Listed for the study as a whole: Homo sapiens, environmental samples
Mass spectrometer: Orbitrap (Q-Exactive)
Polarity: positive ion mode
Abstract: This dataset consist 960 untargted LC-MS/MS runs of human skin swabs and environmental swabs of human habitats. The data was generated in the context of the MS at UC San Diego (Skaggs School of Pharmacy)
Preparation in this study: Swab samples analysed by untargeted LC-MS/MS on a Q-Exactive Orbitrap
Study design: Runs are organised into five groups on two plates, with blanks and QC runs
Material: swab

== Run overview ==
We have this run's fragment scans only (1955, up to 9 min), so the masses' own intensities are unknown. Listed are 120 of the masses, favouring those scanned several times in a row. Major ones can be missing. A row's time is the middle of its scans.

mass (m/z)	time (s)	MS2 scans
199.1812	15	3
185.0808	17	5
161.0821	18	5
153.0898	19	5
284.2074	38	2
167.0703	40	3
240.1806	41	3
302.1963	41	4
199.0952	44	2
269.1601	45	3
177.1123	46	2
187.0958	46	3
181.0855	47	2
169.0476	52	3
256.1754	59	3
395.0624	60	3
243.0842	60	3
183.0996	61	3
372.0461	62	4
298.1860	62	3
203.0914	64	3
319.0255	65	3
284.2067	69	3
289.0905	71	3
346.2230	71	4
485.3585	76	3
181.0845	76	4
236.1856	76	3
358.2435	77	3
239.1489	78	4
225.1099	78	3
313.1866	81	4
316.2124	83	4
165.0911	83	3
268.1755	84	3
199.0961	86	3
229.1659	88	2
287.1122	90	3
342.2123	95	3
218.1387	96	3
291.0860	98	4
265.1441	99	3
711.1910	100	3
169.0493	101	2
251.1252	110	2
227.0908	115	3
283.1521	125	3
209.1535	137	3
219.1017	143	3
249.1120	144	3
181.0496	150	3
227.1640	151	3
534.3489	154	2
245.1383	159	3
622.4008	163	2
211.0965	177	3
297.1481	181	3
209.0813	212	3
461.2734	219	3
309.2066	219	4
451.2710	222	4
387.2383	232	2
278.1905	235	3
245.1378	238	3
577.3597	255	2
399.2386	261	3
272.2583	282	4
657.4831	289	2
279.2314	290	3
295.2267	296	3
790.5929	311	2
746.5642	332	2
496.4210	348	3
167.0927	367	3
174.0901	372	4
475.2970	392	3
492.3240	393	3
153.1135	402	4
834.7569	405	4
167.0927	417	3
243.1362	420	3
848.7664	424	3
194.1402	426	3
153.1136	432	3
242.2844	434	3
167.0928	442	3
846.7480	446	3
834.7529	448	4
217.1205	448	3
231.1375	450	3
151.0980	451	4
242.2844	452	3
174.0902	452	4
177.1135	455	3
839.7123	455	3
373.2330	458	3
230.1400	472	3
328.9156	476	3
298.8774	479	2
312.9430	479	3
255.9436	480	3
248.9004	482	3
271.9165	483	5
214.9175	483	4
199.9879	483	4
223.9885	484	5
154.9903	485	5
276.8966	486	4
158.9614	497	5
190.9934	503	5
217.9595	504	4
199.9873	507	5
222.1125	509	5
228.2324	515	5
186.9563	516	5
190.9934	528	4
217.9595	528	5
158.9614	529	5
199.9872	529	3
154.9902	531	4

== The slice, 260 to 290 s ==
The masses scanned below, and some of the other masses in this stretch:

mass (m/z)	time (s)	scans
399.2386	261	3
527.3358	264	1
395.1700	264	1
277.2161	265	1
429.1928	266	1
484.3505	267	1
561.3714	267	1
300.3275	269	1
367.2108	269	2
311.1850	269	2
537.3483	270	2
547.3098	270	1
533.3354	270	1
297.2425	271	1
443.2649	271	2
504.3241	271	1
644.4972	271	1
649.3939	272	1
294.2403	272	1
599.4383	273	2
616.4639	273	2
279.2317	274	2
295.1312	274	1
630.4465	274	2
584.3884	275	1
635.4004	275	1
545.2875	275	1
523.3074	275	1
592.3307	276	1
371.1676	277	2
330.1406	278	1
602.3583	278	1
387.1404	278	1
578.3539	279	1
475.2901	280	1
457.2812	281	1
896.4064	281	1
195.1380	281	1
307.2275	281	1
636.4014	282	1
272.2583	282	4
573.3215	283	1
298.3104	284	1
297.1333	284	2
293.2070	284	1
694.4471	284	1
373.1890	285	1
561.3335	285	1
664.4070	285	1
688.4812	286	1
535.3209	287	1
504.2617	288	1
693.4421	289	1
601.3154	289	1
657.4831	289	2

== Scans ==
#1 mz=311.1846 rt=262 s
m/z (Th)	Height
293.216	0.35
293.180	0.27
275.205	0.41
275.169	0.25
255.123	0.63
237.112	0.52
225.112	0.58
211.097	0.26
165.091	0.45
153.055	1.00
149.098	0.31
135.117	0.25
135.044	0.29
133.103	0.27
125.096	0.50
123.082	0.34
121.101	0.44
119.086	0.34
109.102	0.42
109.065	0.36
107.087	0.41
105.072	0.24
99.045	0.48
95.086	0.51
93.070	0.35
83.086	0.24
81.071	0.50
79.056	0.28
Likely formula C17H26O5 ([M+H]+, ion C17H27O5+). Confidence 0.73.
Annotated peaks:
- 255.123 C13H19O5+
- 237.112 C13H17O4+
- 225.112 C12H17O4+
- 211.097 C11H15O4+
- 165.091 C10H13O2+
- 153.055 C8H9O3+
- 135.117 C10H15+
- 135.044 C8H7O2+
- 125.096 C8H13O+
- 121.101 C9H13+
- 119.086 C9H11+
- 109.102 C8H13+
- 109.065 C7H9O+
- 99.045 C5H7O2+
- 95.086 C7H11+
- 93.070 C7H9+
- 83.086 C6H11+
- 81.071 C6H9+

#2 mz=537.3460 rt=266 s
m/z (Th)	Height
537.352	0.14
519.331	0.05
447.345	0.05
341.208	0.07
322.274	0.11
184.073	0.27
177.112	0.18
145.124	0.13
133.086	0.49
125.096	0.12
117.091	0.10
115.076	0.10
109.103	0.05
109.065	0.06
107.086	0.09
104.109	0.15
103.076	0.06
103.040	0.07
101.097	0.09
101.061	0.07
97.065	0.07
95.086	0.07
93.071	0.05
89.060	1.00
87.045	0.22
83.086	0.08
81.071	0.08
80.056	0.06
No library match. No formula scored well. Fragments with one fitting formula: 125.096 C8H13O+, 117.091 C6H13O2+, 115.076 C6H11O2+, 109.065 C7H9O+, 107.086 C8H11+, 103.076 C5H11O2+, 103.040 C4H7O3+, 101.097 C6H13O+, 97.065 C6H9O+, 95.086 C7H11+, 93.071 C7H9+, 89.060 C4H9O2+, 87.045 C4H7O2+, 83.086 C6H11+, 81.071 C6H9+. Possible markers: 89.060 (polyethylene glycol unit).

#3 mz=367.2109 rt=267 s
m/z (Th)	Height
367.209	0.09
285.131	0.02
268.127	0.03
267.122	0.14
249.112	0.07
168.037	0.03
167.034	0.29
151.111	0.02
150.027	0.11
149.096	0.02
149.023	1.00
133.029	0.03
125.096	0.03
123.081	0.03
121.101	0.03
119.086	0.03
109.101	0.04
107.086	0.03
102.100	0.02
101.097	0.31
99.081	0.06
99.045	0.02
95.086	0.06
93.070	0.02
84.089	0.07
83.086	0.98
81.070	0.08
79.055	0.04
The ion is C20H31O6+. Confidence 0.93.
Annotated peaks:
- 367.209 C20H31O6+ (precursor)
- 267.122 C14H19O5+
- 167.034 C8H7O4+
- 149.023 C8H5O3+
- 101.097 C6H13O+
- 99.081 C6H11O+
- 95.086 C7H11+
- 83.086 C6H11+
- 81.070 C6H9+
- 79.055 C6H7+

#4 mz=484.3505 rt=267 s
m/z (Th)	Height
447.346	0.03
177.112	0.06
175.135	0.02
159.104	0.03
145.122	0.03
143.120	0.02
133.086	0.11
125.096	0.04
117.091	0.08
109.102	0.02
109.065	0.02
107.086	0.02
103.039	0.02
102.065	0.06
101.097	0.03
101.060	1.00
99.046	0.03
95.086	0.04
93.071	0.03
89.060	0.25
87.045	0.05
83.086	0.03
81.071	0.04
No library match. No formula scored well. Fragments with one fitting formula: 117.091 C6H13O2+, 101.060 C5H9O2+, 89.060 C4H9O2+, 87.045 C4H7O2+. Possible markers: 89.060 (polyethylene glycol unit).

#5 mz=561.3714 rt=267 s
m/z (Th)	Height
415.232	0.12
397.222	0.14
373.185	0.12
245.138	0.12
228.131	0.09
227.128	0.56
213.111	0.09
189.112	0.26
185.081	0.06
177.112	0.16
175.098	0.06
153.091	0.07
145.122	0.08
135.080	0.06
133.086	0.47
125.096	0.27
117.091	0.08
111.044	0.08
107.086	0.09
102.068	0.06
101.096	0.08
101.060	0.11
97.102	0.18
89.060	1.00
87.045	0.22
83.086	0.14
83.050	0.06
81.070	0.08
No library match. No formula scored well. Fragments with one fitting formula: 135.080 C9H11O+, 125.096 C8H13O+, 117.091 C6H13O2+, 111.044 C6H7O2+, 107.086 C8H11+, 101.096 C6H13O+, 101.060 C5H9O2+, 97.102 C7H13+, 89.060 C4H9O2+, 87.045 C4H7O2+, 83.086 C6H11+, 83.050 C5H7O+, 81.070 C6H9+. Possible markers: 89.060 (polyethylene glycol unit).

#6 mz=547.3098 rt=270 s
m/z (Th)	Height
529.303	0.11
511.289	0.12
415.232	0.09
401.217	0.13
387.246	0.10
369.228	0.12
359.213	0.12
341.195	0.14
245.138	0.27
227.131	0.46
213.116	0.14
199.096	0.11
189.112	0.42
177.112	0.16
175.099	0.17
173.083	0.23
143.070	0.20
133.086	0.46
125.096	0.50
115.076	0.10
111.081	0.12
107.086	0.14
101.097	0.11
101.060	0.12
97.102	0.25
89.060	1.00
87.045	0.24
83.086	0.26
Ion formula probably C27H47O11+.
Annotated peaks:
- 529.303 C27H45O10+
- 415.232 C21H35O8+
- 401.217 C20H33O8+
- 369.228 C20H33O6+
- 245.138 C12H21O5+
- 199.096 C10H15O4+
- 189.112 C9H17O4+
- 177.112 C8H17O4+
- 143.070 C7H11O3+
- 125.096 C8H13O+
- 115.076 C6H11O2+
- 111.081 C7H11O+
- 107.086 C8H11+
- 101.097 C6H13O+
- 101.060 C5H9O2+
- 97.102 C7H13+
- 89.060 C4H9O2+
- 87.045 C4H7O2+
- 83.086 C6H11+

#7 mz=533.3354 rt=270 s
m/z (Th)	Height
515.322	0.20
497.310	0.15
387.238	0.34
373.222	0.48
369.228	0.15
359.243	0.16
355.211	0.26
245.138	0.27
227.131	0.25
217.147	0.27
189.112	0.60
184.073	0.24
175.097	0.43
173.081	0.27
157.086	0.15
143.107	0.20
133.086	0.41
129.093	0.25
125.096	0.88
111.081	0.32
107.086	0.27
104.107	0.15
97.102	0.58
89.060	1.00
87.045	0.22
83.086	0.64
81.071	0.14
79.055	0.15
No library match. Ranked ion formulas (unconfirmed): C26H50N2O7P+, score 0.70. Top candidate: [M+H]+ of C26H49N2O7P. If C26H50N2O7P+: assigned product ions: 189.112 C9H17O4+, 184.073 C5H15NO4P+, 175.097 C8H15O4+, 173.081 C8H13O4+, 157.086 C8H13O3+, 143.107 C8H15O2+, 125.096 C8H13O+, 111.081 C7H11O+, 107.086 C8H11+, 104.107 C5H14NO+, 97.102 C7H13+, 87.045 C4H7O2+, 83.086 C6H11+, 81.071 C6H9+, 79.055 C6H7+.

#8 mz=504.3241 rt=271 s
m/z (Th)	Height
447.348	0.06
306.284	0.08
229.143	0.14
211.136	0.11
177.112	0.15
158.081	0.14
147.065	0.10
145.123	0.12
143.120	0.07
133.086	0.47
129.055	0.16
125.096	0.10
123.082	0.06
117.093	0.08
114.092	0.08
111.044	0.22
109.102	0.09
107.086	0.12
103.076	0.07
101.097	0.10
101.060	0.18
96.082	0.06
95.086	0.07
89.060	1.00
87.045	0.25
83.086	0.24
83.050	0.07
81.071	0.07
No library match. No formula scored well. Fragments with one fitting formula: 145.123 C8H17O2+, 129.055 C6H9O3+, 125.096 C8H13O+, 114.092 C6H12NO+, 111.044 C6H7O2+, 109.102 C8H13+, 107.086 C8H11+, 103.076 C5H11O2+, 101.097 C6H13O+, 101.060 C5H9O2+, 95.086 C7H11+, 89.060 C4H9O2+, 87.045 C4H7O2+, 83.086 C6H11+, 83.050 C5H7O+, 81.071 C6H9+. Possible markers: 89.060 (polyethylene glycol unit).

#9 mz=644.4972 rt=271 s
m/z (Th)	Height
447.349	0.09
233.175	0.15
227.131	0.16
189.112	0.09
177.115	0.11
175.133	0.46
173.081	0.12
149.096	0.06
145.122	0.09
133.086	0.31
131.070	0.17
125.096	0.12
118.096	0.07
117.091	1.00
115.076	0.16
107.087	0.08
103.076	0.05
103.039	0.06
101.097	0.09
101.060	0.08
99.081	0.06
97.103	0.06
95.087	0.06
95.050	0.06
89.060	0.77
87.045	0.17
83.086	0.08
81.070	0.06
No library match. No formula scored well. Fragments with one fitting formula: 149.096 C10H13O+, 145.122 C8H17O2+, 131.070 C6H11O3+, 125.096 C8H13O+, 117.091 C6H13O2+, 115.076 C6H11O2+, 103.076 C5H11O2+, 103.039 C4H7O3+, 101.097 C6H13O+, 101.060 C5H9O2+, 99.081 C6H11O+, 95.050 C6H7O+, 89.060 C4H9O2+, 87.045 C4H7O2+, 83.086 C6H11+, 81.070 C6H9+. Possible markers: 89.060 (polyethylene glycol unit).

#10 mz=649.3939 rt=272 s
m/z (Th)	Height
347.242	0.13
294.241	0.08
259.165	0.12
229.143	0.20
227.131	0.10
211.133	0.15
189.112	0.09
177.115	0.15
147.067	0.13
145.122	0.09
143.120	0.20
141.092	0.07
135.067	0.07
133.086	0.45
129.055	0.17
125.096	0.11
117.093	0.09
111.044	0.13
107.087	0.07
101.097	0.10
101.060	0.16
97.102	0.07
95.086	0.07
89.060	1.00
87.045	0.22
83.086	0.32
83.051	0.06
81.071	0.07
Ion formula probably C36H57O10+. This ion alone may not settle the call. Confidence 0.73.
Annotated peaks:
- 229.143 C12H21O4+
- 211.133 C12H19O3+
- 189.112 C9H17O4+
- 145.122 C8H17O2+
- 141.092 C8H13O2+
- 129.055 C6H9O3+
- 125.096 C8H13O+
- 111.044 C6H7O2+
- 101.097 C6H13O+
- 101.060 C5H9O2+
- 97.102 C7H13+
- 95.086 C7H11+
- 87.045 C4H7O2+
- 83.086 C6H11+

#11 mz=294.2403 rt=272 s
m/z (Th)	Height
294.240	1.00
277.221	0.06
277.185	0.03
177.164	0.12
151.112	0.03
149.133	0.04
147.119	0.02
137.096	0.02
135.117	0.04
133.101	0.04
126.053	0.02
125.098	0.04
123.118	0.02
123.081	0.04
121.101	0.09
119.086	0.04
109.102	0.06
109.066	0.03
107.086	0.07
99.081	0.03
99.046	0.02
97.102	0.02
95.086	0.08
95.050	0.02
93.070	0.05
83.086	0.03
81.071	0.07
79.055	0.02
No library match. No formula scored well. Fragments with one fitting formula: 99.081 C6H11O+, 97.102 C7H13+, 93.070 C7H9+, 83.086 C6H11+, 81.071 C6H9+, 79.055 C6H7+.

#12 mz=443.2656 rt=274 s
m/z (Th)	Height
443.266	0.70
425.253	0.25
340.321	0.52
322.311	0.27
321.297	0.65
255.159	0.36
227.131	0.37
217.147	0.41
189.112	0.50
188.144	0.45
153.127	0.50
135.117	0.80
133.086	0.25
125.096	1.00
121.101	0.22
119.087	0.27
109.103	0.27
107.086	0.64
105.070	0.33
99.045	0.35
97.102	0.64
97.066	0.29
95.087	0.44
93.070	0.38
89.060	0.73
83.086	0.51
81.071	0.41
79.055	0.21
The ion is C23H39O8+. Possibly formed in the source. Confidence 0.93.
Annotated peaks:
- 443.266 C23H39O8+ (precursor)
- 425.253 C23H37O7+
- 255.159 C14H23O4+
- 189.112 C9H17O4+
- 153.127 C10H17O+
- 135.117 C10H15+
- 125.096 C8H13O+
- 121.101 C9H13+
- 107.086 C8H11+
- 105.070 C8H9+
- 99.045 C5H7O2+
- 97.102 C7H13+
- 93.070 C7H9+
- 89.060 C4H9O2+
- 83.086 C6H11+
- 81.071 C6H9+
- 79.055 C6H7+

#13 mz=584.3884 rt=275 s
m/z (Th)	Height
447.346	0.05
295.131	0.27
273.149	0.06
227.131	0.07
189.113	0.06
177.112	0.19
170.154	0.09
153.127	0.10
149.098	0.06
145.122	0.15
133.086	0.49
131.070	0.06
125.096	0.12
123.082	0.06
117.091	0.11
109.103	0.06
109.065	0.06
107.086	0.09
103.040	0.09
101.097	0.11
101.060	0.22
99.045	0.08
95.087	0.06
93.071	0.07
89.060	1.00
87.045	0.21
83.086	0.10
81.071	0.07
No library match. No formula scored well. Fragments with one fitting formula: 170.154 C10H20NO+, 153.127 C10H17O+, 145.122 C8H17O2+, 131.070 C6H11O3+, 125.096 C8H13O+, 117.091 C6H13O2+, 109.065 C7H9O+, 107.086 C8H11+, 103.040 C4H7O3+, 101.097 C6H13O+, 101.060 C5H9O2+, 99.045 C5H7O2+, 89.060 C4H9O2+, 87.045 C4H7O2+, 83.086 C6H11+. Possible markers: 89.060 (polyethylene glycol unit).

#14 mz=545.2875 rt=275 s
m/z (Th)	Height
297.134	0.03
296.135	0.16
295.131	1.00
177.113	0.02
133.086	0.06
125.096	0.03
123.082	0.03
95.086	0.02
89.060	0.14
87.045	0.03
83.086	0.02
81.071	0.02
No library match. No formula scored well. Fragments with one fitting formula: 89.060 C4H9O2+.

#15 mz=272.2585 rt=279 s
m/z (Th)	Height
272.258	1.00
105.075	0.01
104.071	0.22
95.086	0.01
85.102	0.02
Likely 2-(Dodecyldimethylammonio)acetate, CCCCCCCCCCCC[N+](C)(C)CC(=O)[O-] or a close isomer (C16H33NO2, [M+H]+). Confidence 0.79. Likely class: Carboxylic acids and derivatives.
Annotated peaks:
- 272.258 C16H34NO2+ (precursor)
- 104.071 C4H10NO2+
- 85.102 C6H13+

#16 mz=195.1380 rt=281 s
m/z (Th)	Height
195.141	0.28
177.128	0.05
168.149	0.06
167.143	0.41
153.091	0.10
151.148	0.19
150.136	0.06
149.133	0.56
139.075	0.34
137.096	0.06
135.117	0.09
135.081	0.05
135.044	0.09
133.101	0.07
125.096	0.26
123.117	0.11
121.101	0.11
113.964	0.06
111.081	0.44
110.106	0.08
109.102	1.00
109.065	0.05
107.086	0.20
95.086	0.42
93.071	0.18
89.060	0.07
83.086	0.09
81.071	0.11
Likely formula C12H18O2 ([M+H]+, ion C12H19O2+). Confidence 0.88.
Annotated peaks:
- 177.128 C12H17O+
- 167.143 C11H19O+
- 153.091 C9H13O2+
- 151.148 C11H19+
- 149.133 C11H17+
- 139.075 C8H11O2+
- 137.096 C9H13O+
- 135.117 C10H15+
- 135.081 C9H11O+
- 125.096 C8H13O+
- 123.117 C9H15+
- 121.101 C9H13+
- 111.081 C7H11O+
- 109.102 C8H13+
- 109.065 C7H9O+
- 107.086 C8H11+
- 95.086 C7H11+
- 83.086 C6H11+
- 81.071 C6H9+

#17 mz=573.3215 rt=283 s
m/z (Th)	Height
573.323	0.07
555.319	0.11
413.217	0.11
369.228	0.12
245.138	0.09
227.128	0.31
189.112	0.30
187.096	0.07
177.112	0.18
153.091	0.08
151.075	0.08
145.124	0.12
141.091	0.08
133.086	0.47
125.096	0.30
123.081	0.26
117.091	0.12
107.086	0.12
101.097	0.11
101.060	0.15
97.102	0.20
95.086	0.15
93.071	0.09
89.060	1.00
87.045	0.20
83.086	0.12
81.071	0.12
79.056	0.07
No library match. No formula scored well. Fragments with one fitting formula: 141.091 C8H13O2+, 125.096 C8H13O+, 123.081 C8H11O+, 117.091 C6H13O2+, 107.086 C8H11+, 101.097 C6H13O+, 101.060 C5H9O2+, 97.102 C7H13+, 95.086 C7H11+, 93.071 C7H9+, 89.060 C4H9O2+, 87.045 C4H7O2+, 83.086 C6H11+, 81.071 C6H9+. Possible markers: 89.060 (polyethylene glycol unit).

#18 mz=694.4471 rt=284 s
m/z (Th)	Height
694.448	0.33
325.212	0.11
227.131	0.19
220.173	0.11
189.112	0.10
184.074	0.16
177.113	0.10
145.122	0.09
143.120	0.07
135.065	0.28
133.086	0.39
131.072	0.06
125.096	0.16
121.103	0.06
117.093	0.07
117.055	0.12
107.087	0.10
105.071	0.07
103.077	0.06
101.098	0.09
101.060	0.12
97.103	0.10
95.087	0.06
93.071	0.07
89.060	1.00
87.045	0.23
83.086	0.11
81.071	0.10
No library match. No formula scored well. Fragments with one fitting formula: 145.122 C8H17O2+, 125.096 C8H13O+, 117.055 C5H9O3+, 101.060 C5H9O2+, 89.060 C4H9O2+, 87.045 C4H7O2+, 83.086 C6H11+, 81.071 C6H9+. Possible markers: 89.060 (polyethylene glycol unit).

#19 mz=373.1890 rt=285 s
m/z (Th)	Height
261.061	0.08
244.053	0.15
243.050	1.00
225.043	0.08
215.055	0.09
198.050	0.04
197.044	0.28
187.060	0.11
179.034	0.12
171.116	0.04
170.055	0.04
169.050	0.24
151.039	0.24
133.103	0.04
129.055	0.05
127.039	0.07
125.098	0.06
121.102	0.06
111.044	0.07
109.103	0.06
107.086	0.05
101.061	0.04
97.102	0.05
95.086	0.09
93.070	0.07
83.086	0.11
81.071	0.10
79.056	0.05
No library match. No formula scored well. Fragments with one fitting formula: 127.039 C6H7O3+, 121.102 C9H13+, 111.044 C6H7O2+, 107.086 C8H11+, 95.086 C7H11+, 93.070 C7H9+, 83.086 C6H11+, 81.071 C6H9+.

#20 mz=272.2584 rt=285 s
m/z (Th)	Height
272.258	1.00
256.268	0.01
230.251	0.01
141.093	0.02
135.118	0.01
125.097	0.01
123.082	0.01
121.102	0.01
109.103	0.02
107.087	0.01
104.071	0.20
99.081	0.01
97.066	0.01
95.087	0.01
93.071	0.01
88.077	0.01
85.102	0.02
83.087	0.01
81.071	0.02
The ion is C16H34NO2+. This scan alone may not settle the call. Confidence 0.98.
Annotated peaks:
- 272.258 C16H34NO2+ (precursor)
- 135.118 C10H15+
- 104.071 C4H10NO2+
- 85.102 C6H13+
- 83.087 C6H11+

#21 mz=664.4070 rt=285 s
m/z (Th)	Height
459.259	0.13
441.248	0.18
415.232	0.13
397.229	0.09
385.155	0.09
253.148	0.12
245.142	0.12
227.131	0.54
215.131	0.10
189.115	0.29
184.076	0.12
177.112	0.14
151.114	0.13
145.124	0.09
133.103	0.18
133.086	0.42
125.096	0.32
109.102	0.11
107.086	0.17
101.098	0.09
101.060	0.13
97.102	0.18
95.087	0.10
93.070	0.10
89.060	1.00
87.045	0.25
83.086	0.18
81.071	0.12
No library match. No formula scored well. Fragments with one fitting formula: 125.096 C8H13O+, 109.102 C8H13+, 107.086 C8H11+, 101.060 C5H9O2+, 97.102 C7H13+, 93.070 C7H9+, 89.060 C4H9O2+, 87.045 C4H7O2+, 83.086 C6H11+, 81.071 C6H9+. Possible markers: 89.060 (polyethylene glycol unit).

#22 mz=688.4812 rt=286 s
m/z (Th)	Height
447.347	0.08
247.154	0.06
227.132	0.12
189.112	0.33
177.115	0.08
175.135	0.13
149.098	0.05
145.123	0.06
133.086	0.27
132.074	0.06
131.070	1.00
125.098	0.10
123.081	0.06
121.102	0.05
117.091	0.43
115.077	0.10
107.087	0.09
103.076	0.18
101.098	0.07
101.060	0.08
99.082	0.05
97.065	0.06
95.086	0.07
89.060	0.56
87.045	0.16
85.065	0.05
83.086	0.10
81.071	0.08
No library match. No formula scored well. Fragments with one fitting formula: 145.123 C8H17O2+, 131.070 C6H11O3+, 123.081 C8H11O+, 121.102 C9H13+, 117.091 C6H13O2+, 103.076 C5H11O2+, 101.060 C5H9O2+, 97.065 C6H9O+, 95.086 C7H11+, 89.060 C4H9O2+, 87.045 C4H7O2+, 85.065 C5H9O+, 83.086 C6H11+, 81.071 C6H9+. Possible markers: 89.060 (polyethylene glycol unit).

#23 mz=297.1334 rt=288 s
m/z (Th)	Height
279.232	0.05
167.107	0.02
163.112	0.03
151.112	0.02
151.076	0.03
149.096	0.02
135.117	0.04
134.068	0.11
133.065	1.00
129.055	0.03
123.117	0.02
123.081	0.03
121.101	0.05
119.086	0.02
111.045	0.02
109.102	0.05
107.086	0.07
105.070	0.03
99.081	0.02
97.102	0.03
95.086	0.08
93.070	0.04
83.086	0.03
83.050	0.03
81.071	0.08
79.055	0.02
Likely formula C15H20O6 ([M+H]+, ion C15H21O6+). Confidence 0.75.
Annotated peaks:
- 133.065 C9H9O+
- 121.101 C9H13+
- 109.102 C8H13+
- 107.086 C8H11+
- 95.086 C7H11+
- 93.070 C7H9+
- 81.071 C6H9+

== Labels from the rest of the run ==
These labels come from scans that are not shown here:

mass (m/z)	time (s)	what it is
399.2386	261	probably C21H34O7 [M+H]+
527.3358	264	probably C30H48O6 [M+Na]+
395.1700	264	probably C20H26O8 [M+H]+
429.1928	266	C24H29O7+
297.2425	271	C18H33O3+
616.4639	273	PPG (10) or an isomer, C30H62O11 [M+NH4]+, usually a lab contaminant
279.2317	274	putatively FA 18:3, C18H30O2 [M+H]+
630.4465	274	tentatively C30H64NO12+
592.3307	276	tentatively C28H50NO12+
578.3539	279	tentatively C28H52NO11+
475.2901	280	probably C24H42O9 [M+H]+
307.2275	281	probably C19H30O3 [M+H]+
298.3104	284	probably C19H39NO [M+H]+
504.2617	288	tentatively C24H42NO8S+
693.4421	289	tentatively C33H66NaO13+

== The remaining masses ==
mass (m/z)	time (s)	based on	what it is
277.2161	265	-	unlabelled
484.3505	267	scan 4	unlabelled
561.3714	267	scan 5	unlabelled
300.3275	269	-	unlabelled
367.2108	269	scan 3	C20H31O6+
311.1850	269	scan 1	probably C17H26O5 [M+H]+
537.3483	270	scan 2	unlabelled
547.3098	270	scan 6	tentatively C27H47O11+
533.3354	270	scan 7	unlabelled
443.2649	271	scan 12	probably C23H39O8+
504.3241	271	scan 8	unlabelled
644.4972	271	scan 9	unlabelled
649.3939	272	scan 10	tentatively C36H57O10+
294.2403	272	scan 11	unlabelled
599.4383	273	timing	probably [M+H]+ of the molecule that gives 616.4639 (PPG (10) or an isomer), usually a lab contaminant
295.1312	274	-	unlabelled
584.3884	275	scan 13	unlabelled
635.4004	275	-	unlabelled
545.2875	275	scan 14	unlabelled
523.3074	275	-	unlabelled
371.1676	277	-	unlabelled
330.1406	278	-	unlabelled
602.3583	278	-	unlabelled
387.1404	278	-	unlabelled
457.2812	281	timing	probably [M+H-H2O]+ of the molecule that gives 475.2901 (C24H42O9)
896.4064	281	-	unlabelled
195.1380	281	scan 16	probably C12H18O2 [M+H]+
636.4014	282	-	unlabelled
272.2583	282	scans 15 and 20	likely 2-(Dodecyldimethylammonio)acetate or an isomer, C16H33NO2 [M+H]+, usually a lab contaminant
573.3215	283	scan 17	unlabelled
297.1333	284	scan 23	probably C15H20O6 [M+H]+
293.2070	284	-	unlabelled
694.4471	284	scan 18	unlabelled
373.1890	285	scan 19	unlabelled
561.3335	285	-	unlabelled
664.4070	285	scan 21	unlabelled
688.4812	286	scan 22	unlabelled
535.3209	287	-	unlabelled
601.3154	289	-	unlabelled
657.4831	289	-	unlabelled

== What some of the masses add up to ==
- At 273 s, 2 masses probably come from one molecule, PPG (10) or an isomer (C30H62O11), usually a lab contaminant: 616.4639 [M+NH4]+ and 599.4383 [M+H]+.
- At 280 s, 2 masses probably come from one molecule, C24H42O9: 475.2901 [M+H]+ and 457.2812 [M+H-H2O]+.